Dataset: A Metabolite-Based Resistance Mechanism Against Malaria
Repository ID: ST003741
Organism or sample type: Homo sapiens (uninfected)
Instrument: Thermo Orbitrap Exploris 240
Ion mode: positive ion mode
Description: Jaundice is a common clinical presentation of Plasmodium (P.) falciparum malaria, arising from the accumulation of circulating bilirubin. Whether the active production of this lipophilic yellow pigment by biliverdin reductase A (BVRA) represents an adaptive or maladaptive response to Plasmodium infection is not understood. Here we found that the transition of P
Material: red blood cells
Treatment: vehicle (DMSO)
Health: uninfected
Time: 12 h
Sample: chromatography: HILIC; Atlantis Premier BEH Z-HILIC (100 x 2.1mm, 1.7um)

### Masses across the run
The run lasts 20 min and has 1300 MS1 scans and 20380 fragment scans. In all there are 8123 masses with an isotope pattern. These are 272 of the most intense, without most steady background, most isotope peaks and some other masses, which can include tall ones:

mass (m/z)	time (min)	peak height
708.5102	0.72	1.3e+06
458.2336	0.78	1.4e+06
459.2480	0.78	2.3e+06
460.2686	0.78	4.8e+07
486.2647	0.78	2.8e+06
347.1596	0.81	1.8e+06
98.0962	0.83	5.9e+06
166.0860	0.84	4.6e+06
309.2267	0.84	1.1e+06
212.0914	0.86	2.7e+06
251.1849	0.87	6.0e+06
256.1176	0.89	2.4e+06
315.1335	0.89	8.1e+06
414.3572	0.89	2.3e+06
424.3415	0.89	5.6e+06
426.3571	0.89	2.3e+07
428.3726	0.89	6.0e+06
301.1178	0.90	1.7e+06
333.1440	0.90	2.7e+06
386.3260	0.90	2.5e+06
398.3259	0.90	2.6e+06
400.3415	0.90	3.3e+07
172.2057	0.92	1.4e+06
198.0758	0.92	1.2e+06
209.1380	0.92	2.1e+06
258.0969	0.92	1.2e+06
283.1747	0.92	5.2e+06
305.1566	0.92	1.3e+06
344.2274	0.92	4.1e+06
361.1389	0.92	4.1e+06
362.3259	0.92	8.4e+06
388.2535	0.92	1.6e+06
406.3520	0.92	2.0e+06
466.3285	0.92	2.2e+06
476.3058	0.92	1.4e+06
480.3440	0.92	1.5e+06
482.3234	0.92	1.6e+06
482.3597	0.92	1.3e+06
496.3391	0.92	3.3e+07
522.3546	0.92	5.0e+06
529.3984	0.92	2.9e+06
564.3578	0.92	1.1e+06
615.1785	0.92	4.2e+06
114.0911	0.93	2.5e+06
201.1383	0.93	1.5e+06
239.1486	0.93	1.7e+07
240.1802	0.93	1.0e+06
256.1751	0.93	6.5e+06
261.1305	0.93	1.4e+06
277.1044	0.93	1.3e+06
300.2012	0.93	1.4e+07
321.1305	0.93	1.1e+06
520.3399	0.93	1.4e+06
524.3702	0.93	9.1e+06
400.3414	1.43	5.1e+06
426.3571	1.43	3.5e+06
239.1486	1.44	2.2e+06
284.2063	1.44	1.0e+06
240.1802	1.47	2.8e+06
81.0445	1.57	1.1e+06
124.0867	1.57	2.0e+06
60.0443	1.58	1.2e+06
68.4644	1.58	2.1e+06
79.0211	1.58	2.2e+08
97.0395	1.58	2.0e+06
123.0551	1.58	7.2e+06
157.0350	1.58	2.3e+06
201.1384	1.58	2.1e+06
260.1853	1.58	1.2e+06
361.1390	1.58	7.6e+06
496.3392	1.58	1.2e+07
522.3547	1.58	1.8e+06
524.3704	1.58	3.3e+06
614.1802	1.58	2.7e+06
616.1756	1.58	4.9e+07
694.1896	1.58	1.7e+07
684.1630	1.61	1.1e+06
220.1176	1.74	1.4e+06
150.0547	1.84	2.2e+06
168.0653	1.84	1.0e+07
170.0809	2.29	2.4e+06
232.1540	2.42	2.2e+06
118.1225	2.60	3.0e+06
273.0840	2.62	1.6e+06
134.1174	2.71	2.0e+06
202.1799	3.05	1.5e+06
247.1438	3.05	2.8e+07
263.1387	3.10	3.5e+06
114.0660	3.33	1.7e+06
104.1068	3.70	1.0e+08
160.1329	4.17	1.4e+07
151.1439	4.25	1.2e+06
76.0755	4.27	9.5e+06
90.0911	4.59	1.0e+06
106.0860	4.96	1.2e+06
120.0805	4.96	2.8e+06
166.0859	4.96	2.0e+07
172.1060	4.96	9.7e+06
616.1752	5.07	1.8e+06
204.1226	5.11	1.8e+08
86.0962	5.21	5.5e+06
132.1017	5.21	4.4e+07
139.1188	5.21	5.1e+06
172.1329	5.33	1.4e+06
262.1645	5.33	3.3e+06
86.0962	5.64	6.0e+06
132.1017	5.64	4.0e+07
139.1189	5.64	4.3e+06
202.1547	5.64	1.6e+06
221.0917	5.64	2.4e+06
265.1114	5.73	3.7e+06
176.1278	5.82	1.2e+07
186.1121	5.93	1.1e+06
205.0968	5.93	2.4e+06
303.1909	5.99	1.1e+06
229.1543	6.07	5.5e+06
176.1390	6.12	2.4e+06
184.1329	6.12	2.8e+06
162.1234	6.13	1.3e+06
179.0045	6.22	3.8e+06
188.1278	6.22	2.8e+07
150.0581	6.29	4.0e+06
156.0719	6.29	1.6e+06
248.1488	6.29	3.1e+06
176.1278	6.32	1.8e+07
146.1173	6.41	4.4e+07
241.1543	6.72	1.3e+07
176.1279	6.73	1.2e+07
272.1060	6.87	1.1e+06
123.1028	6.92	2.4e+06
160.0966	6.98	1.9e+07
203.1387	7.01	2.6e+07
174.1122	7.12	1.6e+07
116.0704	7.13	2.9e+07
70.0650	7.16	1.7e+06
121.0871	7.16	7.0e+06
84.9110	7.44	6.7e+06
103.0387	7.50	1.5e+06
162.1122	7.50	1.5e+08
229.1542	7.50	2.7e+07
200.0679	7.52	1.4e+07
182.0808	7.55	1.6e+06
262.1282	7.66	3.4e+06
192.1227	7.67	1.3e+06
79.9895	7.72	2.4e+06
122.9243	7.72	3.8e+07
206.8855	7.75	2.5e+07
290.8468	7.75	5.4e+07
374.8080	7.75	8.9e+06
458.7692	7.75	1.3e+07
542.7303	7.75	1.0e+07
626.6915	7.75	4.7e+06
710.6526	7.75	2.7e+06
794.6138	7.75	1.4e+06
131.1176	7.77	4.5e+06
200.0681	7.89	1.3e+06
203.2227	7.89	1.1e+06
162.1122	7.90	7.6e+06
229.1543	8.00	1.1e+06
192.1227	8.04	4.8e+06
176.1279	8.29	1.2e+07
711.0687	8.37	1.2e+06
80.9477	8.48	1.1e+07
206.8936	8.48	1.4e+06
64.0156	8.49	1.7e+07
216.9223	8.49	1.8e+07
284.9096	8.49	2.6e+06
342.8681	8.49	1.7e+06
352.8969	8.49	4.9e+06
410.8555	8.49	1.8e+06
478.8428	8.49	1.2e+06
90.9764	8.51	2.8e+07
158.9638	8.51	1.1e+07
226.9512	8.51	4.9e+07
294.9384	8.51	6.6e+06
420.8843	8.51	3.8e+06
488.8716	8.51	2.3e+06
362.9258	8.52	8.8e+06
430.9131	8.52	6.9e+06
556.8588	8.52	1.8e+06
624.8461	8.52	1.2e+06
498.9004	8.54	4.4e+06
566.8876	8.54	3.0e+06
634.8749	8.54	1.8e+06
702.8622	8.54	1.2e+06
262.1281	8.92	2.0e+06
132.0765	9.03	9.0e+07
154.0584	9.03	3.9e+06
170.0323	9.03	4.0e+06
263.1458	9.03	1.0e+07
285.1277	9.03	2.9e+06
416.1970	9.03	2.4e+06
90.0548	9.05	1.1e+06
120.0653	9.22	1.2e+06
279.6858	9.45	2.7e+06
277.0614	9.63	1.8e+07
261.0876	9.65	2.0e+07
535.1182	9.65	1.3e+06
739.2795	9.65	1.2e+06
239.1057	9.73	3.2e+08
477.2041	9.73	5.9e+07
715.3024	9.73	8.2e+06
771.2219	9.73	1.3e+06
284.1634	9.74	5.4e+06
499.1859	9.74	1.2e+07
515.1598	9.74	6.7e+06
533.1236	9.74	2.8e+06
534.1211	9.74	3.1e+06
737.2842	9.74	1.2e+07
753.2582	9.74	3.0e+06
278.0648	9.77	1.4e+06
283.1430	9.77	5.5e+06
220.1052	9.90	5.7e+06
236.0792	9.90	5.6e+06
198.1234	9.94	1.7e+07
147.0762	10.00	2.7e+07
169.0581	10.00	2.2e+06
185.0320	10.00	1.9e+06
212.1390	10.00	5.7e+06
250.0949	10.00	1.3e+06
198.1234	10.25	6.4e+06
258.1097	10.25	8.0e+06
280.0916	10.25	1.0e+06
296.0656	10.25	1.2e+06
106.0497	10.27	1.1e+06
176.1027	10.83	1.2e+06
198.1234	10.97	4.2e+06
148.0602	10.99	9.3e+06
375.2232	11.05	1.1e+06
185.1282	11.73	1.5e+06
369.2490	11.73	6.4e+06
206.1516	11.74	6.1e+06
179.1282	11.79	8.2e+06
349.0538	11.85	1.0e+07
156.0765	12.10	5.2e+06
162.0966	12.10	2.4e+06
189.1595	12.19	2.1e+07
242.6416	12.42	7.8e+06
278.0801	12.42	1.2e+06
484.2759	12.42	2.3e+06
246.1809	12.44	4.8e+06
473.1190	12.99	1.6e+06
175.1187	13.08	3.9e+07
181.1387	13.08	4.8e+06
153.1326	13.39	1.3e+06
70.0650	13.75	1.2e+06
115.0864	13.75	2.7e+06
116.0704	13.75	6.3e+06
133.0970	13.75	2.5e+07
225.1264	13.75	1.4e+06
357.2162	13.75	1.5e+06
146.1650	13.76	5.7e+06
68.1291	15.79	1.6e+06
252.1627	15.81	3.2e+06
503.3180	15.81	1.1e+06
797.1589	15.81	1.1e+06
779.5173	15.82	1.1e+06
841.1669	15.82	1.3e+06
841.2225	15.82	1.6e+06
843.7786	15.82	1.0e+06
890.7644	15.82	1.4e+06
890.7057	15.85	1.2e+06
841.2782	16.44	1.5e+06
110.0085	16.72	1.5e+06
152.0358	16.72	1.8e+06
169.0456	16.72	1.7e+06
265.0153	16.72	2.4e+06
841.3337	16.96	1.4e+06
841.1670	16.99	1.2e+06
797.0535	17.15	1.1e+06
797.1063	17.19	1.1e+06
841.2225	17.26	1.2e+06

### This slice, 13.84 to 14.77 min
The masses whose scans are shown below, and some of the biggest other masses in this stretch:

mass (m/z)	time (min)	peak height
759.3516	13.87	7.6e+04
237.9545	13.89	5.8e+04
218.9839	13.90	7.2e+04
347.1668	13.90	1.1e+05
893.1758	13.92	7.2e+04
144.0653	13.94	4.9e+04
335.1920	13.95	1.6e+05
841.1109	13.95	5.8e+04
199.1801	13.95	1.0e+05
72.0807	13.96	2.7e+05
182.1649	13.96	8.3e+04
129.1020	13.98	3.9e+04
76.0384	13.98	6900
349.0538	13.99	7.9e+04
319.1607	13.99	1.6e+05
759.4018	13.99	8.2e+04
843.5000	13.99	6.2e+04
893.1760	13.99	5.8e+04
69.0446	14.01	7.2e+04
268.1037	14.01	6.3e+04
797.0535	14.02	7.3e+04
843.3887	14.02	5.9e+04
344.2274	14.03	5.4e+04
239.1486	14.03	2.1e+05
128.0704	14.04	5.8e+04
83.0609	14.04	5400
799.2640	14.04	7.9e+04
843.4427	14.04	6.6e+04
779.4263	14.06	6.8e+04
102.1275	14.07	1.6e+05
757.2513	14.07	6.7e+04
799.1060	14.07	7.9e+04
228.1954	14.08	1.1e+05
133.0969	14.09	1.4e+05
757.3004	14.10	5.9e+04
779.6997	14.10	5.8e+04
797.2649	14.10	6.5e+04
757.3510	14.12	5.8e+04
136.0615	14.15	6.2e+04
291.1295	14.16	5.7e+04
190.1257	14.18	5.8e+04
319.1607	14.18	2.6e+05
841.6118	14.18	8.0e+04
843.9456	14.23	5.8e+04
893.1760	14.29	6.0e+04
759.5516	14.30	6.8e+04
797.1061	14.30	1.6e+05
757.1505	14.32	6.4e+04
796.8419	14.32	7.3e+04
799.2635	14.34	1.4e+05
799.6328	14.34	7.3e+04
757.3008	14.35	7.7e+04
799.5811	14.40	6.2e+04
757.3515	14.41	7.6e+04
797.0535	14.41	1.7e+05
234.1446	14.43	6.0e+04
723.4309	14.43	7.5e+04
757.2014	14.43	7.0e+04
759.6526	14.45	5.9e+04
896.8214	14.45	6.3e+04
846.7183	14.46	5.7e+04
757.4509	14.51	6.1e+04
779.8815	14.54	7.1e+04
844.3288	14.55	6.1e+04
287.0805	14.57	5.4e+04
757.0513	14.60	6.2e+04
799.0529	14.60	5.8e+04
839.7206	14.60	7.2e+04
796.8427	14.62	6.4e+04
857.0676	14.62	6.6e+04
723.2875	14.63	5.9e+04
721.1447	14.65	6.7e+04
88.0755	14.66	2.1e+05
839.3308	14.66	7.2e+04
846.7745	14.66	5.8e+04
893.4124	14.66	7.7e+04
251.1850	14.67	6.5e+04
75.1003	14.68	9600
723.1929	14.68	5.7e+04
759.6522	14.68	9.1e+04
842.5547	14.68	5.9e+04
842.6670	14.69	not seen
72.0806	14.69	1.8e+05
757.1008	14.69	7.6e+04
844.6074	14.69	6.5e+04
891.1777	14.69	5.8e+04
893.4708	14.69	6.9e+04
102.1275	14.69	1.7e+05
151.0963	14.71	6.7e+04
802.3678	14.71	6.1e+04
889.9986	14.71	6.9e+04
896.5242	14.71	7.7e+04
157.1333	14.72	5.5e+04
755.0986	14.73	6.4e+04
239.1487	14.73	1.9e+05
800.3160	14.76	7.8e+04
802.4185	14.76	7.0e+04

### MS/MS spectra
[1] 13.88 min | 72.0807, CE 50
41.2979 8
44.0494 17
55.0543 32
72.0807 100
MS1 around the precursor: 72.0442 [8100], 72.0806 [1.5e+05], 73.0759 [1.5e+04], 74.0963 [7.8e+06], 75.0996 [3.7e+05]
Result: Likely formula C4H9N ([M+H]+, ion C4H10N+).
Possible structures for C4H9N [M+H]+ (probability): Pyrrolidine, C1CCNC1 18% | butan-1-imine, CCCC=N 3% | something else 79%
Fragment ions: m/z 44.0494 C2H6N+ (loss of C2H4) | m/z 55.0543 C4H7+ (loss of NH3) | m/z 72.0807 C4H10N+ precursor

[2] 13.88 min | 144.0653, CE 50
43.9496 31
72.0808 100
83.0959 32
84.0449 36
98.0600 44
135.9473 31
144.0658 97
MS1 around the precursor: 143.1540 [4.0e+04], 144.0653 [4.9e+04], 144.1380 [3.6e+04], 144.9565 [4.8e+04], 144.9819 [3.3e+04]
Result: Likely formula C6H9NO3 ([M+H]+, ion C6H10NO3+). The spectrum may be mixed.
Possible structures for C6H9NO3 [M+H]+ (probability): Trimethadione, CN1C(=O)OC(C)(C)C1=O 23% | something else 77%
Fragment ions: m/z 72.0808 C4H10N+ (loss of C2O3) | m/z 84.0449 C4H6NO+ (loss of C2H4O2) | m/z 98.0600 C5H8NO+ (loss of CH2O2) | m/z 144.0658 C6H10NO3+ precursor

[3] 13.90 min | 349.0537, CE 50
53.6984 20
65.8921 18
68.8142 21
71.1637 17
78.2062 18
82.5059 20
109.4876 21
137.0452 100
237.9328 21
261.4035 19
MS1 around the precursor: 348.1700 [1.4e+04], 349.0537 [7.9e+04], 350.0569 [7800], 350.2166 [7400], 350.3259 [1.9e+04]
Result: Tentatively Inosine-5'-monophosphate, O=c1nc[nH]c2c1ncn2C1OC(COP(=O)(O)O)C(O)C1O or a related isomer (C10H13N4O8P, [M+H]+). Some main peaks are unassigned, so the spectrum may be mixed.

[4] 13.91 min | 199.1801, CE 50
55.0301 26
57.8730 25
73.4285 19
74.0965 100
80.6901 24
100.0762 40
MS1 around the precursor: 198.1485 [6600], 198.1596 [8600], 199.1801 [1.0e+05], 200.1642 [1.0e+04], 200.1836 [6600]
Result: Likely formula C11H22N2O ([M+H]+, ion C11H23N2O+). Class: Organic carbonic acids and derivatives.
Possible structures for C11H22N2O [M+H]+ (probability): 3-cyclohexyl-1,1-diethylurea, CCN(CC)C(=O)NC1CCCCC1 44% | something else 56%
Fragment ions: m/z 74.0965 C4H12N+ | m/z 100.0762 C5H10NO+ (loss of C6H13N)

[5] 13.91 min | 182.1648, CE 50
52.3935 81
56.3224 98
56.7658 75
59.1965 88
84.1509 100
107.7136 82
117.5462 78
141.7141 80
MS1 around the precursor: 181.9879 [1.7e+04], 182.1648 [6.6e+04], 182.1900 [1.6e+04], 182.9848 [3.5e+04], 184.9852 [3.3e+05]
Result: Tentative composition C10H20N3+. A better scan would help confirm this. Some main peaks are unassigned, so the spectrum may be mixed.

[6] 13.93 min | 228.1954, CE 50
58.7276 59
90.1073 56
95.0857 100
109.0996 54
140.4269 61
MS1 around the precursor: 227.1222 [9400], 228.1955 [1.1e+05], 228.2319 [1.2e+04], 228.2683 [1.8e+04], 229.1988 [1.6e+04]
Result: The ion is C13H26NO2+. Some main peaks are unassigned, so the spectrum may be mixed.

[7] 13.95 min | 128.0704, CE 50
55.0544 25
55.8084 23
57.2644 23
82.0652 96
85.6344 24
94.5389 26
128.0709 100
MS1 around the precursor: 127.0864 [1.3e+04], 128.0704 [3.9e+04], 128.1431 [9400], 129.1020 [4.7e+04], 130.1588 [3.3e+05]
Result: The ion is C6H10NO2+.
Possible structures (probability): O=C(O)C1=NCCCC1 as [M+H]+ 31% | Isoguvacine, O=C(O)C1=CCNCC1 as [M+H]+ 7% | O=C(O)C1CCC(O)CN1 as [M+H-H2O]+ 4% | 4-Methylene-proline, C=C1CNC(C(=O)O)C1 as [M+H]+ 4% | something else 54%
Fragment ions: m/z 55.0544 C4H7+ (loss of C2H3NO2) | m/z 82.0652 C5H8N+ (loss of CH2O2) | m/z 128.0709 C6H10NO2+ precursor

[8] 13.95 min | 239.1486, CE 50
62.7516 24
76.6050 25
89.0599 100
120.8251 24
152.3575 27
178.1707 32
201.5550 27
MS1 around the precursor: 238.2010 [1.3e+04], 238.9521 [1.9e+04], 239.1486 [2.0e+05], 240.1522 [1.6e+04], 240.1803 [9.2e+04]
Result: The ion is C10H23O6+. A better scan would help confirm this. Some main peaks are unassigned, so the spectrum may be mixed.

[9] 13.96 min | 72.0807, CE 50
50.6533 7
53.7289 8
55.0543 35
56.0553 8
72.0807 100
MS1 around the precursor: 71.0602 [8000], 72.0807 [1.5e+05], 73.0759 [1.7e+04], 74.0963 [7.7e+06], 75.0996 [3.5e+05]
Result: The ion is C4H10N+. A better scan would help confirm this.
Fragment ions: m/z 55.0543 C4H7+ (loss of NH3) | m/z 72.0807 C4H10N+ precursor

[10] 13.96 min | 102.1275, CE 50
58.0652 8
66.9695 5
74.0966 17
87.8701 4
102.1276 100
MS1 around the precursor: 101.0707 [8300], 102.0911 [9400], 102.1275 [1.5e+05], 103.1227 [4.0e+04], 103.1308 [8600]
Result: Likely formula C6H15N ([M+H]+, ion C6H16N+). Class: Organonitrogen compounds.
Possible structures for C6H15N [M+H]+ (probability): Triethylamine, CCN(CC)CC 42% | hexylamine, CCCCCCN 17% | something else 41%
Fragment ions: m/z 58.0652 C3H8N+ (loss of C3H8) | m/z 74.0966 C4H12N+ (loss of C2H4) | m/z 102.1276 C6H16N+ precursor

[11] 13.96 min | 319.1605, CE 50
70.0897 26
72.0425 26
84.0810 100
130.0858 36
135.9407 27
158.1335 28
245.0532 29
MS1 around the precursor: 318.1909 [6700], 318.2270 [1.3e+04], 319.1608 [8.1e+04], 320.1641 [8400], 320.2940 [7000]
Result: Likely formula C12H22N4O6 ([M+H]+, ion C12H23N4O6+). A better scan would help confirm this.
Possible structures for C12H22N4O6 [M+H]+ (probability): glycylaspartyllysine, NCCCCC(NC(=O)C(CC(=O)O)NC(=O)CN)C(=O)O 8% | aspartylglycyllysine, NCCCCC(NC(=O)CNC(=O)C(N)CC(=O)O)C(=O)O 4% | something else 88%
Fragment ions: m/z 84.0810 C5H10N+ | m/z 130.0858 C6H12NO2+

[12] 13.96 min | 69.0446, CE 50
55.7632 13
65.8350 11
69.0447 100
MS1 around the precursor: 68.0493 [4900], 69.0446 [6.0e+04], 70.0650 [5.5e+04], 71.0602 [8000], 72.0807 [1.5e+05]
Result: The ion is C3H5N2+. May be an in-source fragment.

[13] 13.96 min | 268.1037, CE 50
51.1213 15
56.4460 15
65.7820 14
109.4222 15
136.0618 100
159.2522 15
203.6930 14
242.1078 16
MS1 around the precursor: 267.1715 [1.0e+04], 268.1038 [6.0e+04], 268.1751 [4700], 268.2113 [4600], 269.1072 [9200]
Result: The ion is C10H14N5O4+. A better scan would help confirm this. Some main peaks are unassigned, so the spectrum may be mixed.

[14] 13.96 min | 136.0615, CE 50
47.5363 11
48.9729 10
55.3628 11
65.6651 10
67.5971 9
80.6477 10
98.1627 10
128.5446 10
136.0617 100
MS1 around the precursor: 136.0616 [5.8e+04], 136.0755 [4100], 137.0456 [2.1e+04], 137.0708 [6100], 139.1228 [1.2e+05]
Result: The ion is C5H6N5+. A better scan would help confirm this.

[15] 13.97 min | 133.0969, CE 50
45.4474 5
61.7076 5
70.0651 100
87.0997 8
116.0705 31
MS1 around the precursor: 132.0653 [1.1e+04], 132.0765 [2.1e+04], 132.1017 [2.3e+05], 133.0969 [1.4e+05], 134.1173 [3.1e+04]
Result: Likely Ornithine, NCCCC(N)C(=O)O (C5H12N2O2, [M+H]+). Class: Carboxylic acids and derivatives.
Possible structures for C5H12N2O2 [M+H]+ (probability): Ornithine, NCCCC(N)C(=O)O 83% | something else 17%
Fragment ions: m/z 70.0651 C4H8N+ (loss of CH5NO2) | m/z 116.0705 C5H10NO2+ (loss of NH3)

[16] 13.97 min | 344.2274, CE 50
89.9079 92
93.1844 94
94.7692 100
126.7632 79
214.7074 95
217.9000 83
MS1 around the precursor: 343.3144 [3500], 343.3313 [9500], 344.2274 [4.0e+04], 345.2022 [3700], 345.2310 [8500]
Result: Tentative composition C14H34NO8+. A better scan would help confirm this. Some main peaks are unassigned, so the spectrum may be mixed.

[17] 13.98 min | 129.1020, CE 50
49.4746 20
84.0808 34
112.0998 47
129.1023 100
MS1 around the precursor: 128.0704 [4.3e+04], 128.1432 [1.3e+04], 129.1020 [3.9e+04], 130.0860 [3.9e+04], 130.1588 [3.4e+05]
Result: Likely formula C6H12N2O ([M+H]+, ion C6H13N2O+).
Possible structures for C6H12N2O [M+H]+ (probability): NC1CCCCNC1=O 10% | something else 90%
Fragment ions: m/z 84.0808 C5H10N+ (loss of CH3NO) | m/z 129.1023 C6H13N2O+ precursor

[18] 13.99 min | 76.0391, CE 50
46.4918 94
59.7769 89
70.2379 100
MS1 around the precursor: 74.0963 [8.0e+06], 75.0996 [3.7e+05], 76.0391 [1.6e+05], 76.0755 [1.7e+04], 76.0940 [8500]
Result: Tentative composition C2H6NO2+. A better scan would help confirm this. Some main peaks are unassigned, so the spectrum may be mixed.

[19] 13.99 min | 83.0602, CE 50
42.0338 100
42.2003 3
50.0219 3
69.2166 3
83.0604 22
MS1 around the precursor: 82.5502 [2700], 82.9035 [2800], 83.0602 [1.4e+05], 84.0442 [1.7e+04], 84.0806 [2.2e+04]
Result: The ion is C4H7N2+. A better scan would help confirm this.
Fragment ions: m/z 42.0338 C2H4N+ (loss of C2H3N) | m/z 83.0604 C4H7N2+ precursor

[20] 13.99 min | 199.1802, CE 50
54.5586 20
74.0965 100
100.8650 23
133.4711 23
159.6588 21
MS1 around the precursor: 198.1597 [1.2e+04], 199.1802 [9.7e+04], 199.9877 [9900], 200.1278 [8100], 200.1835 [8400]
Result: Likely formula C11H22N2O ([M+H]+, ion C11H23N2O+). A better scan would help confirm this.
Possible structures for C11H22N2O [M+H]+ (probability): 3-cyclohexyl-1,1-diethylurea, CCN(CC)C(=O)NC1CCCCC1 36% | something else 64%
Fragment ions: m/z 74.0965 C4H12N+

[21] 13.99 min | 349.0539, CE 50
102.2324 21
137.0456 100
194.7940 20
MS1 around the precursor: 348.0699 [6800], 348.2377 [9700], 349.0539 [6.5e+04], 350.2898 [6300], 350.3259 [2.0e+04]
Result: [M+H]+ of C10H13N4O8P; best candidate, uncertain: Inosine-5'-monophosphate, O=c1nc[nH]c2c1ncn2C1OC(COP(=O)(O)O)C(O)C1O. A better scan would help confirm this.
Possible structures for C10H13N4O8P [M+H]+ (probability): Inosine-5'-monophosphate, O=c1nc[nH]c2c1ncn2C1OC(COP(=O)(O)O)C(O)C1O 56% | O=P(O)(O)OCC1OC(n2cnc3nc(O)ncc32)C(O)C1O 5% | inosine 3'-monophosphate, O=P(O)(O)OC1C(CO)OC(n2cnc3c(O)ncnc32)C1O 4% | Inosine 2'-phosphate, O=c1nc[nH]c2c1ncn2C1OC(CO)C(O)C1OP(=O)(O)O 4% | something else 31%
Fragment ions: m/z 137.0456 C5H5N4O+

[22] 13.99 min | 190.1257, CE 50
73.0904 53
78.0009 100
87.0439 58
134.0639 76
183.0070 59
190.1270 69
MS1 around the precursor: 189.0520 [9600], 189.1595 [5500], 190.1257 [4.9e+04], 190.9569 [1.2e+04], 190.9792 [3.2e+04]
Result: Likely formula C9H19NOS ([M+H]+, ion C9H20NOS+).
Possible structures for C9H19NOS [M+H]+ (probability): EPTC, CCCN(CCC)C(=O)SCC 14% | something else 86%
Fragment ions: m/z 78.0009 CH4NOS+ | m/z 134.0639 C5H12NOS+ (loss of C4H8) | m/z 190.1270 C9H20NOS+ precursor

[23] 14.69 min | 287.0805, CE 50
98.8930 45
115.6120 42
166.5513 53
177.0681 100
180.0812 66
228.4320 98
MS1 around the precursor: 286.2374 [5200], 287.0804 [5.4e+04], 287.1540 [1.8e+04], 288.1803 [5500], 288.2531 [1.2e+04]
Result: Tentative composition C9H21O6P2+. A better scan would help confirm this. Some main peaks are unassigned, so the spectrum may be mixed.

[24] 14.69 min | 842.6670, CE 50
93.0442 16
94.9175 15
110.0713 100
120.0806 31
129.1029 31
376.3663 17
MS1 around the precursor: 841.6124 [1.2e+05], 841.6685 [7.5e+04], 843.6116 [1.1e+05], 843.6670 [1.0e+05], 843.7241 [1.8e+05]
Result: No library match. No confident formula.

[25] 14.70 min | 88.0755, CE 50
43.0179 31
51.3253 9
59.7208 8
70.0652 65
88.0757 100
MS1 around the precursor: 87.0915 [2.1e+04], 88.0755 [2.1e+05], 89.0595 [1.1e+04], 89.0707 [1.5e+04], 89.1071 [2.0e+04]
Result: Likely formula C4H9NO ([M+H]+, ion C4H10NO+).
Possible structures for C4H9NO [M+H]+ (probability): Dimethylacetamide, CC(=O)N(C)C 12% | 3-aminobutan-2-one, CC(=O)C(C)N 7% | pyrrolidin-3-ol, OC1CCNC1 4% | 2-(1-Aziridinyl)ethanol, OCCN1CC1 3% | something else 74%
Fragment ions: m/z 43.0179 C2H3O+ (loss of C2H7N) | m/z 70.0652 C4H8N+ (loss of H2O) | m/z 88.0757 C4H10NO+ precursor

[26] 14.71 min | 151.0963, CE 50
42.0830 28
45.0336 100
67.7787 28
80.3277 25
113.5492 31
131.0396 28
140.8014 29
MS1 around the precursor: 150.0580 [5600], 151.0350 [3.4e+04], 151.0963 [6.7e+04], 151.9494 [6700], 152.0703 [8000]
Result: The ion is C6H15O4+. A better scan would help confirm this. Some main peaks are unassigned, so the spectrum may be mixed.

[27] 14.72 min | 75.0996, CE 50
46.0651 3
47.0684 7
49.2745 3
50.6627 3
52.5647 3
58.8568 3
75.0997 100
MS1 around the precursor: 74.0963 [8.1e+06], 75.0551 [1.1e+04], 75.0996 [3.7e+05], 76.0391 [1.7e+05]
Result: The ion is C4H12N+. The selected precursor is its M+1 isotope peak.

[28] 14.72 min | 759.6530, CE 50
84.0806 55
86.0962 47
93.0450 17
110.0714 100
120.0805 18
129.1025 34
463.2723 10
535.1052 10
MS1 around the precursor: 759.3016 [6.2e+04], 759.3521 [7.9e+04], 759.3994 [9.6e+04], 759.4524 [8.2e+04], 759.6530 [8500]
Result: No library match. No confident formula. The spectrum may be mixed.

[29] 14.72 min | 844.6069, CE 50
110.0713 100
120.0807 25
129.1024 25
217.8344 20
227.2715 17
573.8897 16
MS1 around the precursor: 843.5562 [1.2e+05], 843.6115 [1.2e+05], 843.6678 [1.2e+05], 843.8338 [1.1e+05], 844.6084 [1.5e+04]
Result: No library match. No confident formula. The spectrum may be mixed.

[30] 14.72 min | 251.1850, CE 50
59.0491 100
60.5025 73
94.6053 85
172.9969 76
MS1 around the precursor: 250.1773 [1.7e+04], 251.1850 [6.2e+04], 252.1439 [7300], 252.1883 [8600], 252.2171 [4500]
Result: The ion is C12H27O5+. A better scan would help confirm this. Some main peaks are unassigned, so the spectrum may be mixed.

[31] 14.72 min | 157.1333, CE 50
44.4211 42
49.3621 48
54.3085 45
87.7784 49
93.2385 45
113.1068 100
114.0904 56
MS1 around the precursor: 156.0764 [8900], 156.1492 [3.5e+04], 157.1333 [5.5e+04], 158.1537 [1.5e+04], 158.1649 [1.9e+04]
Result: Likely formula C8H16N2O ([M+H]+, ion C8H17N2O+). Some main peaks are unassigned, so the spectrum may be mixed.

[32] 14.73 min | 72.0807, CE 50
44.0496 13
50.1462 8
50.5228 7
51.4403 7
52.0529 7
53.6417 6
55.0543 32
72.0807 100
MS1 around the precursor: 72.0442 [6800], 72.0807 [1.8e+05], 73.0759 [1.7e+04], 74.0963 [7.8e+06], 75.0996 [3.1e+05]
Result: Likely formula C4H9N ([M+H]+, ion C4H10N+).
Possible structures for C4H9N [M+H]+ (probability): Pyrrolidine, C1CCNC1 18% | something else 82%
Fragment ions: m/z 44.0496 C2H6N+ (loss of C2H4) | m/z 55.0543 C4H7+ (loss of NH3) | m/z 72.0807 C4H10N+ precursor

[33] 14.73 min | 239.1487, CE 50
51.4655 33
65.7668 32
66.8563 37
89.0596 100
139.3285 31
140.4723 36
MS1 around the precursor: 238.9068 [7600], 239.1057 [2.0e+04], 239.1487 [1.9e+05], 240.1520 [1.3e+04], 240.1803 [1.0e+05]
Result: The ion is C10H23O6+. A better scan would help confirm this. Some main peaks are unassigned, so the spectrum may be mixed.

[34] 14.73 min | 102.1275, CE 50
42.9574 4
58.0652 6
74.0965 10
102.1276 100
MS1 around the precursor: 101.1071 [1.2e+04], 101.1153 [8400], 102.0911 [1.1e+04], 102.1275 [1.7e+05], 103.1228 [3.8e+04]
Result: Likely formula C6H15N ([M+H]+, ion C6H16N+). Class: Organonitrogen compounds.
Possible structures for C6H15N [M+H]+ (probability): Triethylamine, CCN(CC)CC 41% | hexylamine, CCCCCCN 18% | methanidyl(pentan-2-yl)azanium, [CH2-][NH2+]C(C)CCC 5% | something else 36%
Fragment ions: m/z 58.0652 C3H8N+ (loss of C3H8) | m/z 74.0965 C4H12N+ (loss of C2H4) | m/z 102.1276 C6H16N+ precursor

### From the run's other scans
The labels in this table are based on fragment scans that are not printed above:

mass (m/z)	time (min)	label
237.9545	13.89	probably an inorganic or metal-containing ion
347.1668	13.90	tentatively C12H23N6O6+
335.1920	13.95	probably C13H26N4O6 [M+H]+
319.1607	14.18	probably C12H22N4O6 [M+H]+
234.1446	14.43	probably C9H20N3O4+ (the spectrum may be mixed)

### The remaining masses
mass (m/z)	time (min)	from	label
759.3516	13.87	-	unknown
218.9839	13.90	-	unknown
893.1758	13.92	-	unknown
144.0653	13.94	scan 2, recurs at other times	probably C6H9NO3 [M+H]+ (the spectrum may be mixed) (perhaps background, or a peak's tail)
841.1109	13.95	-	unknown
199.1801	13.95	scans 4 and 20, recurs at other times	probably C11H22N2O [M+H]+ (perhaps background, or a peak's tail)
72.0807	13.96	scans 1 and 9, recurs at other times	probably C4H9N [M+H]+ (perhaps background, or a peak's tail)
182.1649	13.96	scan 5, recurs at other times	tentatively C10H20N3+ (the spectrum may be mixed) (perhaps background, or a peak's tail)
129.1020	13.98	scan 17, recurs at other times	probably C6H12N2O [M+H]+ (perhaps background, or a peak's tail)
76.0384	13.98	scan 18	tentatively C2H6NO2+ (the spectrum may be mixed)
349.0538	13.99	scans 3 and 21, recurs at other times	tentatively Inosine-5'-monophosphate or an isomer, C10H13N4O8P [M+H]+ (the spectrum may be mixed) (perhaps background, or a peak's tail)
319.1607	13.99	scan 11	probably C12H22N4O6 [M+H]+
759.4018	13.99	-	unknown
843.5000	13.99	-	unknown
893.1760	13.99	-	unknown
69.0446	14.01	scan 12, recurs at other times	probably C3H5N2+ (perhaps background, or a peak's tail)
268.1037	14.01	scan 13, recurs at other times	probably C10H14N5O4+ (the spectrum may be mixed) (perhaps background, or a peak's tail)
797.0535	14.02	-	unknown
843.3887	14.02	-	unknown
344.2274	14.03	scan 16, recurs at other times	tentatively C14H34NO8+ (the spectrum may be mixed) (perhaps background, or a peak's tail)
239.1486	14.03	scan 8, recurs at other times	probably C10H23O6+ (the spectrum may be mixed) (perhaps background, or a peak's tail)
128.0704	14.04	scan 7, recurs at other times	C6H10NO2+ (perhaps background, or a peak's tail)
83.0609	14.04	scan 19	probably C4H7N2+
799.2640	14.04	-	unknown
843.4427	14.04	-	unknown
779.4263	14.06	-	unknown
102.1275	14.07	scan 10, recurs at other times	probably C6H15N [M+H]+ (perhaps background, or a peak's tail)
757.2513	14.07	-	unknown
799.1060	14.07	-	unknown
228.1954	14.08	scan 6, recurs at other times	probably C13H26NO2+ (the spectrum may be mixed) (perhaps background, or a peak's tail)
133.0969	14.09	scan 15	likely Ornithine, C5H12N2O2 [M+H]+
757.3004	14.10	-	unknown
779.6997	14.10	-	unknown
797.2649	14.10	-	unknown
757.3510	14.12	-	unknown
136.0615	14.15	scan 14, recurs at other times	probably C5H6N5+ (perhaps background, or a peak's tail)
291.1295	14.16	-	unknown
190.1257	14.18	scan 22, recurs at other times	probably C9H19NOS [M+H]+ (perhaps background, or a peak's tail)
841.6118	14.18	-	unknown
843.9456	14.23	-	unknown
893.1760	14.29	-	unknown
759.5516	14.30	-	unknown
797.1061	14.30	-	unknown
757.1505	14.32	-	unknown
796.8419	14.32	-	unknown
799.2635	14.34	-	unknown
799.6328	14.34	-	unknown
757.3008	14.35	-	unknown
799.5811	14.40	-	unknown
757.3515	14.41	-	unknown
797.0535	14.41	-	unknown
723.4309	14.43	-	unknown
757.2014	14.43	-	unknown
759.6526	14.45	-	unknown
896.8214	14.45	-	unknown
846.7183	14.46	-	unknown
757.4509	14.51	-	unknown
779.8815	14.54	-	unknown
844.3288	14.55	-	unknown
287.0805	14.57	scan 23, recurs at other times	tentatively C9H21O6P2+ (the spectrum may be mixed) (perhaps background, or a peak's tail)
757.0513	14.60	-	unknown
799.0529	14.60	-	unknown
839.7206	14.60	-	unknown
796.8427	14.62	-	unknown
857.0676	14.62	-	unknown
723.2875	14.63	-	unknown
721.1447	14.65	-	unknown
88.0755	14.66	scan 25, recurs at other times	probably C4H9NO [M+H]+ (perhaps background, or a peak's tail)
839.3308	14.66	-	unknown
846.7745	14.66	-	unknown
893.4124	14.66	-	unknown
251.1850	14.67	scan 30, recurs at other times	probably C12H27O5+ (the spectrum may be mixed) (perhaps background, or a peak's tail)
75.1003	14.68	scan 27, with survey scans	probably an isotope peak of 74.0968
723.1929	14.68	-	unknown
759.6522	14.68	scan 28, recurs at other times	unknown (perhaps background, or a peak's tail)
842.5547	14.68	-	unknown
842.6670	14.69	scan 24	unknown
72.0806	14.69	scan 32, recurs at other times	probably C4H9N [M+H]+ (perhaps background, or a peak's tail)
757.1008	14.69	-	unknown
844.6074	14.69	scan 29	unknown
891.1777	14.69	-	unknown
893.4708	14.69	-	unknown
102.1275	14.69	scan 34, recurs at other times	probably C6H15N [M+H]+ (perhaps background, or a peak's tail)
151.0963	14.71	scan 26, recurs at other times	probably C6H15O4+ (the spectrum may be mixed) (perhaps background, or a peak's tail)
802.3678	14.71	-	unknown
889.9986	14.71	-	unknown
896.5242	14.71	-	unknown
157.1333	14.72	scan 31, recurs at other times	probably C8H16N2O [M+H]+ (the spectrum may be mixed) (perhaps background, or a peak's tail)
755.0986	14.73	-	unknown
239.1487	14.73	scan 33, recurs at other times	probably C10H23O6+ (the spectrum may be mixed) (perhaps background, or a peak's tail)
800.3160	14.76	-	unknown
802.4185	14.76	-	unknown